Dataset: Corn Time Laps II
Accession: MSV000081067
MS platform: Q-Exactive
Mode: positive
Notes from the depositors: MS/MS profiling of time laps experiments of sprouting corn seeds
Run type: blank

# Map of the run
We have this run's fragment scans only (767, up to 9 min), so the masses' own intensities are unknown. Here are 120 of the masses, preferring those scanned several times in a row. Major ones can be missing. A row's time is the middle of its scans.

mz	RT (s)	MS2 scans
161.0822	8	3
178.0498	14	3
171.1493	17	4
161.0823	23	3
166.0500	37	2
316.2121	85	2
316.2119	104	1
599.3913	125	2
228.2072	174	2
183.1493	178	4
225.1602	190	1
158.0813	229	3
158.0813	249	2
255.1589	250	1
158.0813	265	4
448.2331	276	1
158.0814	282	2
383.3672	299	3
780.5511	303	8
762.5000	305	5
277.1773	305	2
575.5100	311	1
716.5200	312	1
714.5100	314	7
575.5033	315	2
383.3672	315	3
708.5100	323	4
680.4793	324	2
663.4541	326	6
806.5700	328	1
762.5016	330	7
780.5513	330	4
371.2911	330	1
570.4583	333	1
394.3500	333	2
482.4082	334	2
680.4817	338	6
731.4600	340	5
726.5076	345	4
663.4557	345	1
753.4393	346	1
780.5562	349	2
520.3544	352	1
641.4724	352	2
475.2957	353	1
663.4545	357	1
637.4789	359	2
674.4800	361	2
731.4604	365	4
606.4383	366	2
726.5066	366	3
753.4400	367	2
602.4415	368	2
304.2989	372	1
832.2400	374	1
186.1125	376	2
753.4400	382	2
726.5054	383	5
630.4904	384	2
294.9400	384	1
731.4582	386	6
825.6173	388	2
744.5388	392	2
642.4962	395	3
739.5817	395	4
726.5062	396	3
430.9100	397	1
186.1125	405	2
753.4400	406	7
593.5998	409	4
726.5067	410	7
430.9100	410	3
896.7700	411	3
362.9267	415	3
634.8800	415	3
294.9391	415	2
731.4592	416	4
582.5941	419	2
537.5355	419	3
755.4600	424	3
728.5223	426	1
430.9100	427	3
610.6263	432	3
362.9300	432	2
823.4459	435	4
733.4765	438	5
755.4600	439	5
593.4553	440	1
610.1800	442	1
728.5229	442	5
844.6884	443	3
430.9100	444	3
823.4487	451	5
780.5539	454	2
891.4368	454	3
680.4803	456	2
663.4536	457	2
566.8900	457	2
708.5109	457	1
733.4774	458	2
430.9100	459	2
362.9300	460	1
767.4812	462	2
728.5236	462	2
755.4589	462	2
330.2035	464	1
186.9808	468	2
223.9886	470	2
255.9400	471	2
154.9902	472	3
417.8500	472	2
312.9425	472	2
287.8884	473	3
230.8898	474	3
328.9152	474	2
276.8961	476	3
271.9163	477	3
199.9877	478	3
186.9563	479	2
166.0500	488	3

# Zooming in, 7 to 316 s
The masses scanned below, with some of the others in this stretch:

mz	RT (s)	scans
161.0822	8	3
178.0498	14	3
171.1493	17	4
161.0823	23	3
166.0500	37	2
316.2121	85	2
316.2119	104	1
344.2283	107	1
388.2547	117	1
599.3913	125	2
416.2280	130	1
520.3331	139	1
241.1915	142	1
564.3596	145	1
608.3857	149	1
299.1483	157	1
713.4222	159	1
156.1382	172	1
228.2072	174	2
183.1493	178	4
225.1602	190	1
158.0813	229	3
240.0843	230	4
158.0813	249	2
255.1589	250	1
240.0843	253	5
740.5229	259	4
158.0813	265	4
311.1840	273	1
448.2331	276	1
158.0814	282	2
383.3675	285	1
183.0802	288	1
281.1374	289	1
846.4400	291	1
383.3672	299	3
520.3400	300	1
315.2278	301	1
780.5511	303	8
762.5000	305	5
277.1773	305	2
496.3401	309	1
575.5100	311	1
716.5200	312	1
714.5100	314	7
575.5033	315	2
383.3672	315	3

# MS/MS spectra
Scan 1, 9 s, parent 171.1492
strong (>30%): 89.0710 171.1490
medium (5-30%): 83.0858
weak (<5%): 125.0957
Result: Assigned ions: 89.0710 C3H9N2O+, 83.0858 C6H11+. C9H19N2O+; most likely C9H18N2O as [M+H]+. No structure assigned.

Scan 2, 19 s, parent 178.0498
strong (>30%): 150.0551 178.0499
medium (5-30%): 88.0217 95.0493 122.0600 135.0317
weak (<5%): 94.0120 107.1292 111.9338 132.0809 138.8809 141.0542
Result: C9H8NO3+; most likely C9H7NO3 as [M+H]+. No structure assigned.
Structure candidates for C9H7NO3 [M+H]+, most likely first: 5-Methoxyisatin, COc1ccc2c(c1)C(=O)C(=O)N2 0.18; none of these 0.82

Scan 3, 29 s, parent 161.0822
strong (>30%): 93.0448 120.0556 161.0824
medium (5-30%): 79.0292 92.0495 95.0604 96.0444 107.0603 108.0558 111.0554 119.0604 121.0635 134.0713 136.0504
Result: Ion formula C8H9N4+; adduct and structure open.

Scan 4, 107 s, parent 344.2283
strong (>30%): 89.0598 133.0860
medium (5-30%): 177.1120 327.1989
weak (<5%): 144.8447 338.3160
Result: C14H30O8, seen as [M+NH4]+; assigned to heptaethylene glycol, OCCOCCOCCOCCOCCOCCOCCO. Likely class: Organooxygen compounds.
Structure candidates for C14H30O8 [M+NH4]+, most likely first: heptaethylene glycol, OCCOCCOCCOCCOCCOCCOCCO 0.96; none of these 0.04

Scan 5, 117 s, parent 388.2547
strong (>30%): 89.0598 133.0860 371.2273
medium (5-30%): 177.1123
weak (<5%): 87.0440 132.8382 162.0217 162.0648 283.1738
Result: C16H34O9, seen as [M+NH4]+; assigned to Octaethylene glycol, OCCOCCOCCOCCOCCOCCOCCOCCO. Likely class: Organooxygen compounds.
Structure candidates for C16H34O9 [M+NH4]+, most likely first: Octaethylene glycol, OCCOCCOCCOCCOCCOCCOCCOCCO 0.91; none of these 0.09

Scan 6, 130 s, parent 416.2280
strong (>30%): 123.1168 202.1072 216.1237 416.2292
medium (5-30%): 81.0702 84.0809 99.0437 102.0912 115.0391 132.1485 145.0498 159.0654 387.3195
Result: C20H34NO8+; most likely C20H33NO8 as [M+H]+. No structure assigned.

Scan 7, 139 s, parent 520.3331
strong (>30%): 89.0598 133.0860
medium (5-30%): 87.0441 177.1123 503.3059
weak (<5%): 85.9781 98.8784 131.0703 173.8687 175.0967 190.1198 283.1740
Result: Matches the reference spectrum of undecaethylene glycol. Formula C22H46O12, ion [M+NH4]+, structure OCCOCCOCCOCCOCCOCCOCCOCCOCCOCCOCCO. Compound class: Organic oxygen compounds / Organooxygen compounds.

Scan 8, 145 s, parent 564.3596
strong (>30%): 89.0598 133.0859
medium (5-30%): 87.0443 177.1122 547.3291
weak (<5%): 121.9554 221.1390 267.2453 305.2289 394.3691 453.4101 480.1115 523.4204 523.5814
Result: Formula C24H50O13, ion [M+NH4]+. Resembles dodecaethylene glycol (OCCOCCOCCOCCOCCOCCOCCOCCOCCOCCOCCOCCO) but not peak for peak; possibly an isomer. Belongs to Organic oxygen compounds / Organooxygen compounds.

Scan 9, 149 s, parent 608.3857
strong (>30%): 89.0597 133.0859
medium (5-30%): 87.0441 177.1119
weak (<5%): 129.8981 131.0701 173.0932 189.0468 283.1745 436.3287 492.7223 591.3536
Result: C26H54O14, seen as [M+NH4]+; assigned to HO-PEG13-OH, OCCOCCOCCOCCOCCOCCOCCOCCOCCOCCOCCOCCOCCO. Likely class: Organooxygen compounds.
Structure candidates for C26H54O14 [M+NH4]+, most likely first: HO-PEG13-OH, OCCOCCOCCOCCOCCOCCOCCOCCOCCOCCOCCOCCOCCO 0.97; none of these 0.03

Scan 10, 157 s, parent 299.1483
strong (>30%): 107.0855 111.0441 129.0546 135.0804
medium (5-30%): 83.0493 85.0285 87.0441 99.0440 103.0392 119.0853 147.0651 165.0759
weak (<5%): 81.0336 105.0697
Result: C15H23O6+; most likely C15H22O6 as [M+H]+. No structure assigned.
Structure candidates for C15H22O6 [M+H]+, most likely first: Cc1ccc(C2OCC(O)C(C(O)C(O)CO)O2)cc1C 0.17; Cc1ccc(C2OC(CO)C(O)C(C(O)CO)O2)cc1C 0.08; Cc1ccc(C2OCC(O)C(C(O)C(O)CO)O2)c(C)c1 0.06; none of these 0.69

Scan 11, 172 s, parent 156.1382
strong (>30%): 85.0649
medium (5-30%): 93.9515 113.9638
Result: Ion formula C9H18NO+; adduct and structure open.

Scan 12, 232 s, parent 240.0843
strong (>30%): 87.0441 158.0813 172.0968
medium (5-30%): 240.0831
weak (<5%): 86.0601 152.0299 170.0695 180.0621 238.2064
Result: C9H15NNaO5+; most likely C9H15NO5 as [M+Na]+. No structure assigned. Likely class: Carboxylic acids and derivatives. Another ion of the same compound would help confirm this.

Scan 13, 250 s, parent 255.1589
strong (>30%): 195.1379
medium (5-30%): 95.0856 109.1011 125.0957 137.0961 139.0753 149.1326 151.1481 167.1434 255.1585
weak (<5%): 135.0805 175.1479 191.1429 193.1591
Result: C14H23O4+; most likely C14H22O4 as [M+H]+. No structure assigned.

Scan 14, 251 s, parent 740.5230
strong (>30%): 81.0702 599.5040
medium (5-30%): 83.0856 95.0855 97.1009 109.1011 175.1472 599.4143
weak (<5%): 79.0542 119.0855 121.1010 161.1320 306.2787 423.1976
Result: Assigned ions: 599.5040 C39H67O4+, 109.1011 C8H13+, 95.0855 C7H11+, 81.0702 C6H9+. Fragments are those of a phosphatidylethanolamine. Mass fits PE 36:4, C41H74NO8P, as [M+H]+.

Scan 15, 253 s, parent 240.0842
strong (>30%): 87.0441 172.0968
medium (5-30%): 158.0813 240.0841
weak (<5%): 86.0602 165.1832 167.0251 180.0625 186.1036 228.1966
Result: C9H15NNaO5+; most likely C9H15NO5 as [M+Na]+. No structure assigned. Likely class: Carboxylic acids and derivatives. Another ion of the same compound would help confirm this.

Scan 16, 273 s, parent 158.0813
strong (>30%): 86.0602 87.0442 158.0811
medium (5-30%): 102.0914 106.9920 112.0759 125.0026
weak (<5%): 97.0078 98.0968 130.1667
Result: Tentative composition C7H12NO3+.

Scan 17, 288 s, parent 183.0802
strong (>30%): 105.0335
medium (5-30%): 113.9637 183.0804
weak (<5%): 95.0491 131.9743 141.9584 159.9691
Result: C13H10O, seen as [M+H]+; assigned to Benzophenone, O=C(c1ccccc1)c1ccccc1. Likely class: Benzene and substituted derivatives.
Structure candidates for C13H10O [M+H]+, most likely first: Benzophenone, O=C(c1ccccc1)c1ccccc1 0.94; none of these 0.06

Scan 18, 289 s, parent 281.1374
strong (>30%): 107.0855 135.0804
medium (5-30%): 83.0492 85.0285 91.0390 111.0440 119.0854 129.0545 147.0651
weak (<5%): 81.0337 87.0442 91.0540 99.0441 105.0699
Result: Ion formula C15H21O5+; adduct and structure open.
Structure candidates for C15H22O6 [M+H-H2O]+, most likely first: Cc1ccc(C2OC(CO)C(O)C(C(O)CO)O2)cc1C 0.09; Cc1ccc(C2OCC(O)C(C(O)C(O)CO)O2)c(C)c1 0.05; none of these 0.86

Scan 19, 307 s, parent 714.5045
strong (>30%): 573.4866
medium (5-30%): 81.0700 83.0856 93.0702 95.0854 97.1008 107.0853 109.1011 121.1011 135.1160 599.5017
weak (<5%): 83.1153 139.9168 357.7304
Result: Peaks explained: 573.4866 C37H65O4+, 95.0854 C7H11+, 81.0700 C6H9+. Level 3: PE 34:3 | C39H72NO8P | [M+H]+. Sum composition; the individual chains are not resolved.

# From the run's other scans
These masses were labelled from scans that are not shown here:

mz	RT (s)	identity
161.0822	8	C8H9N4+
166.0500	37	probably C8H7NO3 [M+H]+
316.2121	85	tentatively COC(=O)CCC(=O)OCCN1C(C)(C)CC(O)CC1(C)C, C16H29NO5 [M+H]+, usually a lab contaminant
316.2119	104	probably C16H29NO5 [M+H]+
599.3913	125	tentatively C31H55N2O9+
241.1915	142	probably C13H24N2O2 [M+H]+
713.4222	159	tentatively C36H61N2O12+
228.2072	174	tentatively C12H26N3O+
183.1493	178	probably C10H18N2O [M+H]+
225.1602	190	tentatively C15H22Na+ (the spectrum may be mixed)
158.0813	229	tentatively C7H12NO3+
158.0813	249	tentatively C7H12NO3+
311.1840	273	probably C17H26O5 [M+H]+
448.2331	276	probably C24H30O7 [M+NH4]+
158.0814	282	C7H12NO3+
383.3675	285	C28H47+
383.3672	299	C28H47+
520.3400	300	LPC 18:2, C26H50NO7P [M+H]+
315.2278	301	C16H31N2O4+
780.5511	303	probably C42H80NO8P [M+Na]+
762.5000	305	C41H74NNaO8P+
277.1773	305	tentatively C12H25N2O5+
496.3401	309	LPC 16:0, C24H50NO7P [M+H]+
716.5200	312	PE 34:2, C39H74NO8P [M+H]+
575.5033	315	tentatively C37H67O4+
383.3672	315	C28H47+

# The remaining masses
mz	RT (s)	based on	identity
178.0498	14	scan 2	probably C9H7NO3 [M+H]+
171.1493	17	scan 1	probably C9H18N2O [M+H]+
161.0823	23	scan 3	C8H9N4+
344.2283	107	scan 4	heptaethylene glycol, C14H30O8 [M+NH4]+, usually a lab contaminant
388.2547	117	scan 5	Octaethylene glycol, C16H34O9 [M+NH4]+, usually a lab contaminant
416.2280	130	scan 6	probably C20H33NO8 [M+H]+
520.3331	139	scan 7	putatively undecaethylene glycol, C22H46O12 [M+NH4]+, usually a lab contaminant
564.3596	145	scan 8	tentatively dodecaethylene glycol or an isomer, C24H50O13 [M+NH4]+, usually a lab contaminant
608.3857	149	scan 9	HO-PEG13-OH, C26H54O14 [M+NH4]+, usually a lab contaminant
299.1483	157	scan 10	probably C15H22O6 [M+H]+
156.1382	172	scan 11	C9H18NO+
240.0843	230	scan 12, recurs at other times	probably C9H15NO5 [M+Na]+ (perhaps background, or a peak's tail)
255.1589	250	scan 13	probably C14H22O4 [M+H]+
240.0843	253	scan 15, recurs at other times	probably C9H15NO5 [M+Na]+ (perhaps background, or a peak's tail)
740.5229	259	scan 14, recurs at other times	PE 36:4, C41H74NO8P [M+H]+ (perhaps background, or a peak's tail)
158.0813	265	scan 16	tentatively C7H12NO3+
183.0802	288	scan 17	Benzophenone, C13H10O [M+H]+, usually a lab contaminant
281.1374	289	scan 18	C15H21O5+
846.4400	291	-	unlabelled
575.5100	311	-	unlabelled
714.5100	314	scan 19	PE 34:3, C39H72NO8P [M+H]+